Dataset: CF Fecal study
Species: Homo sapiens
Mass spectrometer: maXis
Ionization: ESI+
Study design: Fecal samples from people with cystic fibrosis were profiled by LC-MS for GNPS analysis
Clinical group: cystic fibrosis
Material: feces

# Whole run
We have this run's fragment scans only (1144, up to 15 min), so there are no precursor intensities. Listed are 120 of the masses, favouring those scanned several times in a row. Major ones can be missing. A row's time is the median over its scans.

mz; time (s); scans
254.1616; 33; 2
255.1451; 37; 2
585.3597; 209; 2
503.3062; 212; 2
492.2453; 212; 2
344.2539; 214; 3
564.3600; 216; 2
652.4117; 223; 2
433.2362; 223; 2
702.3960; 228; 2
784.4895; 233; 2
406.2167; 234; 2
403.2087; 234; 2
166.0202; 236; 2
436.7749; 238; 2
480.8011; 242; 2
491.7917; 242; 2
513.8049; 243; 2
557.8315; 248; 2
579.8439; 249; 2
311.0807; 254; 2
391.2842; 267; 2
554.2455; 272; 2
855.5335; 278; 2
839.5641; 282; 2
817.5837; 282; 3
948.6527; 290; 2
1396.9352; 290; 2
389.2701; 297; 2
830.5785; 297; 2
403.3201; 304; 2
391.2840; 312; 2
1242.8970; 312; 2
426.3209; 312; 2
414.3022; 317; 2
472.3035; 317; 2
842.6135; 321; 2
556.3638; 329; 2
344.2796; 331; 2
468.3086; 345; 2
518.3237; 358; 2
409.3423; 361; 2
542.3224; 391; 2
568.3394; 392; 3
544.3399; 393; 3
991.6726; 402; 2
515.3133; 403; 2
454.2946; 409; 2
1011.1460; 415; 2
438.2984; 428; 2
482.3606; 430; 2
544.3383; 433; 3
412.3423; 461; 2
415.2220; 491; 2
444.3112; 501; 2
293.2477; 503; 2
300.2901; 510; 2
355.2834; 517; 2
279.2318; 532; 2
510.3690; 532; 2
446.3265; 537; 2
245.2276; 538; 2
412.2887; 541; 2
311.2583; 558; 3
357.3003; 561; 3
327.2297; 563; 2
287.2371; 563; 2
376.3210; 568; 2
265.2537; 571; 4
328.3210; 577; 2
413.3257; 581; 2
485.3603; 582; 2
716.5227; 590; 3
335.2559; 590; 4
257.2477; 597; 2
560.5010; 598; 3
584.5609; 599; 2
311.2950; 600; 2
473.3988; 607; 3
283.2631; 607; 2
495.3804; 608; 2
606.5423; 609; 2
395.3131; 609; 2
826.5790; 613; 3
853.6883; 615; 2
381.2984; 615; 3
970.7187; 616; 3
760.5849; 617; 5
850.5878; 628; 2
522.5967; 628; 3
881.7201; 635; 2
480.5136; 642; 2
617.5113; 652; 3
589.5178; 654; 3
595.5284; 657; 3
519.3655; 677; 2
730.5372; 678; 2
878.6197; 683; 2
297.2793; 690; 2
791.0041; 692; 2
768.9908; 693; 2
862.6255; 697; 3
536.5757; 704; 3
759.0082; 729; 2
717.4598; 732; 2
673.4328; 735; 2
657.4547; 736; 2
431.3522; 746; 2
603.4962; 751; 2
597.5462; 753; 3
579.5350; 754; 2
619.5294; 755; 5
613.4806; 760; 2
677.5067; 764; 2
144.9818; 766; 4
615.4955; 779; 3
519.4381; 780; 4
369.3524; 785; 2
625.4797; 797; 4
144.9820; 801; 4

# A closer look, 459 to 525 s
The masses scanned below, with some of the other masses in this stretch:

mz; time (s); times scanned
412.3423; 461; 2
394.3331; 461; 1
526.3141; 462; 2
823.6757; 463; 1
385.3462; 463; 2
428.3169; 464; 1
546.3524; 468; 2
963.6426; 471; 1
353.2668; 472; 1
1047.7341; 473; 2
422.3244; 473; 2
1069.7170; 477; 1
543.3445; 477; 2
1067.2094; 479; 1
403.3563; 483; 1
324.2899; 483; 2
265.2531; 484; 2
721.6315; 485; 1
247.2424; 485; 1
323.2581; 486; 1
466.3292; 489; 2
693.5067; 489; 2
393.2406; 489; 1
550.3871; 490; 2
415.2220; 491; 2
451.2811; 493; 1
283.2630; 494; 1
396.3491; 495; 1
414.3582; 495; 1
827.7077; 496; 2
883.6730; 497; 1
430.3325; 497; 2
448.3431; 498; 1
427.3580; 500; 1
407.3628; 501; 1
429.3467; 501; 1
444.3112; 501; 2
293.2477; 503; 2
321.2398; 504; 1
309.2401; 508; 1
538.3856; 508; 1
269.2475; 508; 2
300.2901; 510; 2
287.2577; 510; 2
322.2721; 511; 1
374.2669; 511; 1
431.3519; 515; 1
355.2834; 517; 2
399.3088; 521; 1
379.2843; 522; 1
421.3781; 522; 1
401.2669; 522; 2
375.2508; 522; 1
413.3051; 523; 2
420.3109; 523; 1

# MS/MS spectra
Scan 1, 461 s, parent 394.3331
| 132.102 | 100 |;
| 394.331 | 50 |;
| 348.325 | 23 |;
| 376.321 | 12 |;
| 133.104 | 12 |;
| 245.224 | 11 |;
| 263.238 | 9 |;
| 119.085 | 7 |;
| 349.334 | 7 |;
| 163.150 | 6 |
Composition C24H44NO3+; not identified further.
Peaks: 119.085: C9H11+ | 132.102: C6H14NO2+ | 245.224: C18H29+ | 263.238: C18H31O+ | 348.325: C23H42NO+ loss of CH2O2 | 376.321: C24H42NO2+ loss of H2O | 394.331: C24H44NO3+ precursor

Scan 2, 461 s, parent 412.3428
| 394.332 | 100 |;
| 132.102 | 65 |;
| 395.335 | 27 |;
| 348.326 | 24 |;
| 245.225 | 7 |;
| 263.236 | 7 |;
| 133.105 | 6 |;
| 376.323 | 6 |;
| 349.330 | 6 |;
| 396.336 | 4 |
Composition C24H46NO4+; not identified further.
Peaks: 132.102: C6H14NO2+ | 263.236: C18H31O+ | 348.326: C23H42NO+ loss of CH2O2 + H2O | 394.332: C24H44NO3+ loss of H2O

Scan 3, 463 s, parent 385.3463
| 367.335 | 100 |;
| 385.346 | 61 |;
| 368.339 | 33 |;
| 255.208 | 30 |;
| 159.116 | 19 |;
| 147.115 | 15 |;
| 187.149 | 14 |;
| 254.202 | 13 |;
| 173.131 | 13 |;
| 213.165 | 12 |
Composition C27H45O+; not identified further.
Peaks: 159.116: C12H15+ | 173.131: C13H17+ | 254.202: C19H26+• | 367.335: C27H43+ loss of H2O | 385.346: C27H45O+ precursor

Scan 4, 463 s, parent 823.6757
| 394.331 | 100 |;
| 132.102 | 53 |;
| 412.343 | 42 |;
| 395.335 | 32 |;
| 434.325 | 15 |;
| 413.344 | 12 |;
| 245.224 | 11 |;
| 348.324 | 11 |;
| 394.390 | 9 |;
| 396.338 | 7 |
Tentative composition C48H91N2O8+. Another ion of the same compound would help confirm this.
Peaks: 132.102: C6H14NO2+ | 348.324: C23H42NO+ | 394.331: C24H44NO3+ | 434.325: C26H44NO4+

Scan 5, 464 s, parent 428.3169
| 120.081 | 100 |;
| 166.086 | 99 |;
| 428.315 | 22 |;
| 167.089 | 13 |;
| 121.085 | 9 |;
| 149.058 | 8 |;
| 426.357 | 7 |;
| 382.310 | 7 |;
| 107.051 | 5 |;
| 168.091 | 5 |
C27H41NO3, seen as [M+H]+: FA 18:2 amide of phenylalanine. The chain is known only by its carbons and double bonds.
Peaks: 120.081: C8H10N+ | 149.058: C9H9O2+ | 166.086: C9H12NO2+ | 428.315: C27H42NO3+ precursor

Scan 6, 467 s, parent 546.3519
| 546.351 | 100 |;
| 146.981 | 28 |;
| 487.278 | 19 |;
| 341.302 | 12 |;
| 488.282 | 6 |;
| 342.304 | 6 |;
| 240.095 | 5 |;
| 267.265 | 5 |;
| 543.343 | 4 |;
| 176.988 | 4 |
C26H54NNaO7P+; most likely C26H54NO7P as [M+Na]+. No structure assigned. Class: Glycerophospholipids.
Peaks: 146.981: C2H5NaO4P+ | 487.278: C23H45NaO7P+ loss of C3H9N | 546.351: C26H54NNaO7P+ precursor

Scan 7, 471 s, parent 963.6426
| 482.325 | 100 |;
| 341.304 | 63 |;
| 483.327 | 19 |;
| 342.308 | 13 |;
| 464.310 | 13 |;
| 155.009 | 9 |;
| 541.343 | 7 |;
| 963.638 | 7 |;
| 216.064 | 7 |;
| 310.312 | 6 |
Composition C46H97N2O14P2+; not identified further. Class: Glycerophospholipids.
Peaks: 155.009: C3H8O5P+ | 341.304: C21H41O3+ | 464.310: C23H47NO6P+ | 541.343: C26H55O7P2+ | 963.638: C46H97N2O14P2+ precursor

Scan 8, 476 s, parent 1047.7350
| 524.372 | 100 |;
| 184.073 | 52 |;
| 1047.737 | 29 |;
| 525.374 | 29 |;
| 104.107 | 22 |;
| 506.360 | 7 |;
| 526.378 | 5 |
Composition C52H109N2O14P2+; not identified further. Much of the strong signal is not assigned to this ion.

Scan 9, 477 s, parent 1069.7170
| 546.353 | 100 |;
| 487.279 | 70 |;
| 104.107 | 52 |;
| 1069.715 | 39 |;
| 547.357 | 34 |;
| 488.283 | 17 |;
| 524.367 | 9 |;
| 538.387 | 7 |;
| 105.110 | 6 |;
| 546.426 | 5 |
Composition C52H108N2NaO14P2+; not identified further.

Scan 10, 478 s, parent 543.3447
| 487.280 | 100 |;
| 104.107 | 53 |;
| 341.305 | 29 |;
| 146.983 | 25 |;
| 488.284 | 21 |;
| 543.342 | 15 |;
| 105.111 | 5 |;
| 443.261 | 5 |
Neutral losses: C4H8 to 487.280. Fragments with one fitting formula: 104.107 C5H14NO+.

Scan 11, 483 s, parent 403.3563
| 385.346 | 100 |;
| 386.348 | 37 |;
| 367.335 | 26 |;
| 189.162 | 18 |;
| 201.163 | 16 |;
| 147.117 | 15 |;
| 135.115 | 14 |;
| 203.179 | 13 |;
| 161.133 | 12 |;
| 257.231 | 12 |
Composition C27H47O2+; not identified further. Class: Steroids and steroid derivatives.
Peaks: 147.117: C11H15+ | 189.162: C14H21+ | 201.163: C15H21+ | 203.179: C15H23+ | 367.335: C27H43+ loss of 2 H2O | 385.346: C27H45O+ loss of H2O

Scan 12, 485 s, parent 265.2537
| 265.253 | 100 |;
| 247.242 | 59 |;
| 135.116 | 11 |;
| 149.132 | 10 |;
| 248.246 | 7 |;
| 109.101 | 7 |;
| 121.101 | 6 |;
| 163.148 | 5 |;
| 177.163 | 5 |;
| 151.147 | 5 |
Composition C18H33O+; not identified further.
Peaks: 109.101: C8H13+ | 121.101: C9H13+ | 135.116: C10H15+ | 149.132: C11H17+ | 151.147: C11H19+ | 163.148: C12H19+ | 177.163: C13H21+ loss of C5H12O | 247.242: C18H31+ loss of H2O | 265.253: C18H33O+ precursor

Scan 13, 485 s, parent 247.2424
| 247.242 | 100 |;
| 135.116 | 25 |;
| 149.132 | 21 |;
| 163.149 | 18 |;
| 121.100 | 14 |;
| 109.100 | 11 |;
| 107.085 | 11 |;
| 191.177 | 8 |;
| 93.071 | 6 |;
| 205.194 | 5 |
Composition C18H31+; not identified further.
Peaks: 107.085: C8H11+ | 109.100: C8H13+ | 121.100: C9H13+ | 135.116: C10H15+ | 149.132: C11H17+ loss of C7H14 | 163.149: C12H19+ loss of C6H12 | 205.194: C15H25+ loss of C3H6 | 247.242: C18H31+ precursor

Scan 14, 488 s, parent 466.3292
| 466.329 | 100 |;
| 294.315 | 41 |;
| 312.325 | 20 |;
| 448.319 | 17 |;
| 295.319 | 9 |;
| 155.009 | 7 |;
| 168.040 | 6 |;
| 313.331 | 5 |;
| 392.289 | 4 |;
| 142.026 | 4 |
C23H49NO6P+; most likely C23H48NO6P as [M+H]+. No structure assigned.
Structure candidates for C23H48NO6P [M+H]+, most likely first: CCCCCCCCC=CCCCCCCCCNCCOP(=O)(O)OCC(O)CO (in silico): 9% | something else: 91%
Peaks: 142.026: C2H9NO4P+ | 155.009: C3H8O5P+ | 294.315: C20H40N+ | 312.325: C20H42NO+ | 448.319: C23H47NO5P+ loss of H2O | 466.329: C23H49NO6P+ precursor

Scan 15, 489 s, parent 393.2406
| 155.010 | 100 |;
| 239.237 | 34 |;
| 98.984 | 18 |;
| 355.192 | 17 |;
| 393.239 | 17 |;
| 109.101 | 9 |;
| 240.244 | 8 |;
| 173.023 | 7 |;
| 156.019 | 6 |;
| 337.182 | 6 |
Tentative composition C19H38O6P+.
Structure candidates for C19H37O6P [M+H]+, most likely first: CPA(16:0/0:0), CCCCCCCCCCCCCCCC(=O)OCC1COP(=O)(O)O1: 44% | something else: 56%
Peaks: 98.984: H4O4P+ | 109.101: C8H13+ | 155.010: C3H8O5P+ | 239.237: C16H31O+ | 393.239: C19H38O6P+ precursor

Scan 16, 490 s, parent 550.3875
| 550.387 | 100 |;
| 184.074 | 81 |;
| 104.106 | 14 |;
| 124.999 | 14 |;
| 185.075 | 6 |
Level 3: LPC 20:1 | C28H56NO7P | [M+H]+.
Peaks: 104.106: C5H14NO+ | 124.999: C2H6O4P+ | 184.074: C5H15NO4P+ | 550.387: C28H57NO7P+ precursor

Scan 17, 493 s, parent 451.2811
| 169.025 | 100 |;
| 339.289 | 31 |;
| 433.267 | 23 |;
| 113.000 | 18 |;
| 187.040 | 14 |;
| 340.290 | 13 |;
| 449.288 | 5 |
Tentatively CCCCCCCCC=CCCCCCCCC(=O)OCC(O)COP(=O)(O)OC or a related isomer (C22H43O7P, [M+H]+). Class: Glycerophospholipids.
Peaks: 113.000: CH6O4P+ | 169.025: C4H10O5P+ | 339.289: C21H39O3+

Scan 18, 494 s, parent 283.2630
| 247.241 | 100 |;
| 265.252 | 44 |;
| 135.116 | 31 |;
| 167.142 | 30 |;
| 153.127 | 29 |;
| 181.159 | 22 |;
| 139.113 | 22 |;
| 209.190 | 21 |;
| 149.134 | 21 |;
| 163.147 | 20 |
C18H35O2+; most likely C18H34O2 as [M+H]+. No structure assigned.
Peaks: 135.116: C10H15+ | 153.127: C10H17O+ | 167.142: C11H19O+ | 181.159: C12H21O+ | 209.190: C14H25O+ loss of C4H10O | 247.241: C18H31+ loss of 2 H2O | 265.252: C18H33O+ loss of H2O

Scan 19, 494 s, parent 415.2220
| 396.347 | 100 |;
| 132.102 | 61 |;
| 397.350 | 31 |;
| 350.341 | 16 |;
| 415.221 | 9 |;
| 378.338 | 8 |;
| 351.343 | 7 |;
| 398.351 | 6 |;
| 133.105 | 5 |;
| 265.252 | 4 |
Tentative composition C19H37NaO6P+. Another ion of the same compound would help confirm this. Much of the strong signal is not assigned to this ion.

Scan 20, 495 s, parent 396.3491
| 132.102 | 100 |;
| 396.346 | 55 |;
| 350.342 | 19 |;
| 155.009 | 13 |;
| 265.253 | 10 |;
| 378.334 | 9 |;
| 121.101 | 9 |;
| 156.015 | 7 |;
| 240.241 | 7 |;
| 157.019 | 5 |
Tentative composition C24H46NO3+. A better scan would help confirm this.
Peaks: 121.101: C9H13+ | 132.102: C6H14NO2+ | 265.253: C18H33O+ | 350.342: C23H44NO+ loss of CH2O2 | 378.334: C24H44NO2+ loss of H2O | 396.346: C24H46NO3+ precursor

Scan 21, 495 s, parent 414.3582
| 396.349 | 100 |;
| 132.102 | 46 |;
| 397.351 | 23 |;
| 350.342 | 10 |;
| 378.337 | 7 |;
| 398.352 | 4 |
Composition C24H48NO4+; not identified further. Class: Carboxylic acids and derivatives.
Peaks: 132.102: C6H14NO2+ | 350.342: C23H44NO+ loss of CH2O2 + H2O | 378.337: C24H44NO2+ loss of 2 H2O | 396.349: C24H46NO3+ loss of H2O

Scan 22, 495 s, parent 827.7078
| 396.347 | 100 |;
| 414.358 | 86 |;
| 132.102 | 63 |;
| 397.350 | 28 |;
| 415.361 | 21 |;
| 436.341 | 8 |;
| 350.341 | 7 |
Tentative composition C48H95N2O8+. Another ion of the same compound would help confirm this.
Peaks: 132.102: C6H14NO2+ | 350.341: C23H44NO+ | 396.347: C24H46NO3+ | 414.358: C24H48NO4+ | 436.341: C26H46NO4+

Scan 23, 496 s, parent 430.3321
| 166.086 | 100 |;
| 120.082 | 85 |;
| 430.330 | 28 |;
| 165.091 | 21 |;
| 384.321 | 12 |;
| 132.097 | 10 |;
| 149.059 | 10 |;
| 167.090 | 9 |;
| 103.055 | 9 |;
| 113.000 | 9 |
Tentative composition C27H44NO3+. A better scan would help confirm this.
Peaks: 103.055: C8H7+ | 149.059: C9H9O2+ | 165.091: C10H13O2+ | 166.086: C9H12NO2+ | 430.330: C27H44NO3+ precursor

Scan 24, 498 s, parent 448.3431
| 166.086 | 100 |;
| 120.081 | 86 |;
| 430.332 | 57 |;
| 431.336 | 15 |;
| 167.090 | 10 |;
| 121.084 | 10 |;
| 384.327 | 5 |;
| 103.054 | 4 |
Composition C27H46NO4+; not identified further.
Peaks: 103.054: C8H7+ | 120.081: C8H10N+ | 166.086: C9H12NO2+ | 384.327: C26H42NO+ loss of CH2O2 + H2O | 430.332: C27H44NO3+ loss of H2O

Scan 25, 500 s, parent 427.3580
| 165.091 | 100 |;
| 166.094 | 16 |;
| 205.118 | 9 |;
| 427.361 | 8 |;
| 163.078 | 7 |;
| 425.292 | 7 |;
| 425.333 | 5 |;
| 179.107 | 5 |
Composition C29H47O2+; not identified further. Class: Prenol lipids. A better scan would help confirm this.
Structure candidates for C29H46O2 [M+H]+, most likely first: CC(C)=CCCC(C)=CCCC(C)CCCC1(C)CCc2c(C)c(O)c(C)c(C)c2O1: 42% | CC(C)=CCCC(C)=CCCC(C)=CCCC(C)CCc1c(C)c(O)c(C)c(C)c1O: 6% | something else: 52%
Peaks: 165.091: C10H13O2+

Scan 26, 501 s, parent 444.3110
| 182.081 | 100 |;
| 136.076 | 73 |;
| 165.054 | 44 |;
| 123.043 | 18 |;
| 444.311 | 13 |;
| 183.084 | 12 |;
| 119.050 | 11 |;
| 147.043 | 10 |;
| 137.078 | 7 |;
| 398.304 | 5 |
Lipid FA 18:2 amide of tyrosine (C27H41NO4, [M+H]+), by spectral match. The chain is known only by its carbons and double bonds.
Peaks: 119.050: C8H7O+ | 123.043: C7H7O2+ | 136.076: C8H10NO+ | 147.043: C9H7O2+ | 165.054: C9H9O3+ | 182.081: C9H12NO3+ | 444.311: C27H42NO4+ precursor

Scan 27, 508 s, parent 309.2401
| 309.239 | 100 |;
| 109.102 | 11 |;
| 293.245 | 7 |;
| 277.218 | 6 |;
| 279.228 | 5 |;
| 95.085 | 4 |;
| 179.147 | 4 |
C17H34NaO3+; most likely C17H34O3 as [M+Na]+. No structure assigned. Another ion of the same compound would help confirm this.
Peaks: 95.085: C7H11+ | 109.102: C8H13+ | 279.228: C16H32NaO2+ loss of CH2O | 309.239: C17H34NaO3+ precursor

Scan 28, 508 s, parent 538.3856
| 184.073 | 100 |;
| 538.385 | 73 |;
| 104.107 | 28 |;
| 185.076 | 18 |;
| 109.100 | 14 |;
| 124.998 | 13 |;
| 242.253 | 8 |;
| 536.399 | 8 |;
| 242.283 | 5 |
lysophosphatidylcholine; LPC 19:0; C27H56NO7P; [M+H]+. Branching and the place of the chain on the backbone are not determined.
Peaks: 104.107: C5H14NO+ | 184.073: C5H15NO4P+ | 242.283: C16H36N+ | 538.385: C27H57NO7P+ precursor

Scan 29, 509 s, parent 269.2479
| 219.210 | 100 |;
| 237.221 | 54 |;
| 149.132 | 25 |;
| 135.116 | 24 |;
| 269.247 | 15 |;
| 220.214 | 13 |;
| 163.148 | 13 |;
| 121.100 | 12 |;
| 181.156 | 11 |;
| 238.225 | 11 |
C17H33O2+; most likely C17H32O2 as [M+H]+. No structure assigned.
Peaks: 121.100: C9H13+ | 135.116: C10H15+ | 219.210: C16H27+ | 237.221: C16H29O+ loss of CH4O | 269.247: C17H33O2+ precursor

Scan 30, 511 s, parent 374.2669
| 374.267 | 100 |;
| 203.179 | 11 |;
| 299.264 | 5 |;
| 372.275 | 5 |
Composition C21H37NNaO3+; not identified further. Another ion of the same compound would help confirm this.
Peaks: 203.179: C15H23+ | 374.267: C21H37NNaO3+ precursor

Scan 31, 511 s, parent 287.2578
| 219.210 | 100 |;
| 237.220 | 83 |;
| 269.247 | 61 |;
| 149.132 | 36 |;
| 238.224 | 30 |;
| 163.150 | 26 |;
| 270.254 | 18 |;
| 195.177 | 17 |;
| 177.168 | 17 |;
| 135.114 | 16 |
Comes out with scan 27, and the two masses fit one molecule, C17H34O3, as [M+Na]+ there and [M+H]+ here. That would make the ion C17H35O3+.
Structure candidates for C17H34O3 [M+H]+, most likely first: methyl 9-hydroxyhexadecanoate, CCCCCCCC(O)CCCCCCCC(=O)OC: 15% | methyl 10-hydroxyhexadecanoate, CCCCCCC(O)CCCCCCCCC(=O)OC: 10% | methyl 11-hydroxyhexadecanoate, CCCCCC(O)CCCCCCCCCC(=O)OC: 8% | Methyl 16-hydroxyhexadecanoate, COC(=O)CCCCCCCCCCCCCCCO: 3% | methyl 8-hydroxyhexadecanoate, CCCCCCCCC(O)CCCCCCC(=O)OC: 3% | something else: 61%
Peaks: 149.132: C11H17+ | 219.210: C16H27+ | 237.220: C16H29O+ | 269.247: C17H33O2+ loss of H2O

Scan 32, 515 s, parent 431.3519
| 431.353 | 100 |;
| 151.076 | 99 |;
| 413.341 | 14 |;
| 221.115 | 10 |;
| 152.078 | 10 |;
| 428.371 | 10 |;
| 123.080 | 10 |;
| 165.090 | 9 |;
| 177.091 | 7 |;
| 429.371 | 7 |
Composition C28H47O3+; not identified further.
Peaks: 123.080: C8H11O+ | 151.076: C9H11O2+ | 165.090: C10H13O2+ | 177.091: C11H13O2+ | 221.115: C13H17O3+ | 413.341: C28H45O2+ loss of H2O | 431.353: C28H47O3+ precursor

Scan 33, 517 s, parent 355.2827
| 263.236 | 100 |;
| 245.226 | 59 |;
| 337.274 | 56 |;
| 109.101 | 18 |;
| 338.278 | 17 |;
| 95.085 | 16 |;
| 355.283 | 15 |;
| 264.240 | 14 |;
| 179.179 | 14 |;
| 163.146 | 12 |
C21H39O4+; most likely C21H38O4 as [M+H]+. No structure assigned. Class: Fatty Acyls.
Peaks: 95.085: C7H11+ | 109.101: C8H13+ | 179.179: C13H23+ | 245.226: C18H29+ | 263.236: C18H31O+ loss of C3H8O3 | 337.274: C21H37O3+ loss of H2O | 355.283: C21H39O4+ precursor

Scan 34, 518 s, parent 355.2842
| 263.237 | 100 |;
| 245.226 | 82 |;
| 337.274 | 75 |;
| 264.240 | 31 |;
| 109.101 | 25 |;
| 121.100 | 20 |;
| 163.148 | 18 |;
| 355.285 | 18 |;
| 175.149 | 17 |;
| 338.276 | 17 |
C21H39O4+; most likely C21H38O4 as [M+H]+. No structure assigned.
Peaks: 109.101: C8H13+ | 121.100: C9H13+ | 163.148: C12H19+ | 175.149: C13H19+ | 245.226: C18H29+ | 263.237: C18H31O+ loss of C3H8O3 | 337.274: C21H37O3+ loss of H2O

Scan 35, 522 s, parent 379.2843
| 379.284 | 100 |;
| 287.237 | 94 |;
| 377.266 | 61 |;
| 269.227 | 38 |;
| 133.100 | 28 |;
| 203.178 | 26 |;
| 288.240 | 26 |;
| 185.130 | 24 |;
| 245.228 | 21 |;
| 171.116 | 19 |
C23H39O4+; most likely C23H38O4 as [M+H]+. No structure assigned.
Peaks: 133.100: C10H13+ | 171.116: C13H15+ | 203.178: C15H23+ | 269.227: C20H29+ | 287.237: C20H31O+ loss of C3H8O3 | 379.284: C23H39O4+ precursor

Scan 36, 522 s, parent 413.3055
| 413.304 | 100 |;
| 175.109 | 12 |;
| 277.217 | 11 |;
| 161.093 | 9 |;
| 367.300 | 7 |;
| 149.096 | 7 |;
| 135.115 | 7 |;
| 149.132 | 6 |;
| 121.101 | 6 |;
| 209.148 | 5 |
C27H41O3+; most likely C27H40O3 as [M+H]+. No structure assigned.

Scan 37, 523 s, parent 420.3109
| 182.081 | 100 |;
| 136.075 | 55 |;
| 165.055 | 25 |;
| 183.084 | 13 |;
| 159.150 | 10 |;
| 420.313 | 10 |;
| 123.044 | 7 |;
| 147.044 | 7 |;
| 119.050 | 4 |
C25H41NO4, [M+H]+: Tyr-C16:0 or an isomer (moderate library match). CCCCCCCCCCCCCCCC(=O)NC(Cc1ccc(O)cc1)C(=O)O Chain isomers are possible.
Peaks: 119.050: C8H7O+ | 123.044: C7H7O2+ | 136.075: C8H10NO+ | 147.044: C9H7O2+ | 165.055: C9H9O3+ | 182.081: C9H12NO3+ | 420.313: C25H42NO4+ precursor

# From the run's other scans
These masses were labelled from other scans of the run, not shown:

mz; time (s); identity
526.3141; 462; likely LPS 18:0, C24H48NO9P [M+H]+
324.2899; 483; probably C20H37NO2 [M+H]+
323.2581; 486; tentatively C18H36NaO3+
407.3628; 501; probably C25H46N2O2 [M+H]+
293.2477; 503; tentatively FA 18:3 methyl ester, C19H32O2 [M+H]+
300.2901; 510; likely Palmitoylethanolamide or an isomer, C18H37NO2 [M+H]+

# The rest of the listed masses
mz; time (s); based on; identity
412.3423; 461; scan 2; C24H46NO4+
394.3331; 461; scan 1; C24H44NO3+
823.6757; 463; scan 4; tentatively C48H91N2O8+
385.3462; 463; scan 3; C27H45O+
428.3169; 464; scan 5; putatively FA 18:2 amide of phenylalanine, C27H41NO3 [M+H]+
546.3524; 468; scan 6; probably C26H54NO7P [M+Na]+
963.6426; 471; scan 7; C46H97N2O14P2+
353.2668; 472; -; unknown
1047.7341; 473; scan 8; probably C52H109N2O14P2+ (the spectrum may be mixed)
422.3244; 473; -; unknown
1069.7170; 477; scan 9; probably C52H108N2NaO14P2+
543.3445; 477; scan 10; unknown
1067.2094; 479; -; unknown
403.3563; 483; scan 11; C27H47O2+
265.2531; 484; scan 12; C18H33O+
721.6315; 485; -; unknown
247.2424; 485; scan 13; C18H31+
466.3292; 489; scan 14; probably C23H48NO6P [M+H]+
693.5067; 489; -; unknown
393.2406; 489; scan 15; tentatively C19H38O6P+
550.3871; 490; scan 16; LPC 20:1, C28H56NO7P [M+H]+
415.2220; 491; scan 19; tentatively C19H37NaO6P+ (the spectrum may be mixed)
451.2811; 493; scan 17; tentatively CCCCCCCCC=CCCCCCCCC(=O)OCC(O)COP(=O)(O)OC or an isomer, C22H43O7P [M+H]+
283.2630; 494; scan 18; probably C18H34O2 [M+H]+
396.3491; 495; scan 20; tentatively C24H46NO3+
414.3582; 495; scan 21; C24H48NO4+
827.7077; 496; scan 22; tentatively C48H95N2O8+
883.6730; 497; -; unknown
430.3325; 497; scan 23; tentatively C27H44NO3+
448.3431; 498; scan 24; C27H46NO4+
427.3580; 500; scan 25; probably C29H47O2+
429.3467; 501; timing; probably [M+Na]+ of the molecule that gives 407.3628 (C25H46N2O2)
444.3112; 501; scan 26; putatively FA 18:2 amide of tyrosine, C27H41NO4 [M+H]+
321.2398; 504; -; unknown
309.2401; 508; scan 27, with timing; probably [M+Na]+ of the molecule that gives 287.2577 (C17H34O3)
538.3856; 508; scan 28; LPC 19:0, C27H56NO7P [M+H]+
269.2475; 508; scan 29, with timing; probably [M+H-H2O]+ of the molecule that gives 287.2577 (C17H34O3)
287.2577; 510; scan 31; probably C17H34O3 [M+H]+
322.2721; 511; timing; probably [M+Na]+ of the molecule that gives 300.2901 (likely Palmitoylethanolamide or an isomer)
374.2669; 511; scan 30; probably C21H37NNaO3+
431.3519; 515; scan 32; C28H47O3+
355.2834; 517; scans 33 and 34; probably C21H38O4 [M+H]+
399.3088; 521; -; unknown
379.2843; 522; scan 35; probably C23H38O4 [M+H]+
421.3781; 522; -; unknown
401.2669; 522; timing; probably [M+Na]+ of the molecule that gives 379.2843 (C23H38O4)
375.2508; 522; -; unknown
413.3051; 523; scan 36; probably C27H40O3 [M+H]+
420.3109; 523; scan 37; tentatively Tyr-C16:0 or an isomer, C25H41NO4 [M+H]+

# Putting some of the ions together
- At 501 s, 2 masses probably come from one molecule, C25H46N2O2: 407.3628 [M+H]+ and 429.3467 [M+Na]+.
- At 510 s, 2 masses probably come from one molecule, likely Palmitoylethanolamide or an isomer (C18H37NO2): 300.2901 [M+H]+ and 322.2721 [M+Na]+.
- At 510 s, 3 masses probably come from one molecule, C17H34O3: 287.2577 [M+H]+, 309.2401 [M+Na]+ and 269.2475 [M+H-H2O]+.
- At 522 s, 2 masses probably come from one molecule, C23H38O4: 379.2843 [M+H]+ and 401.2669 [M+Na]+.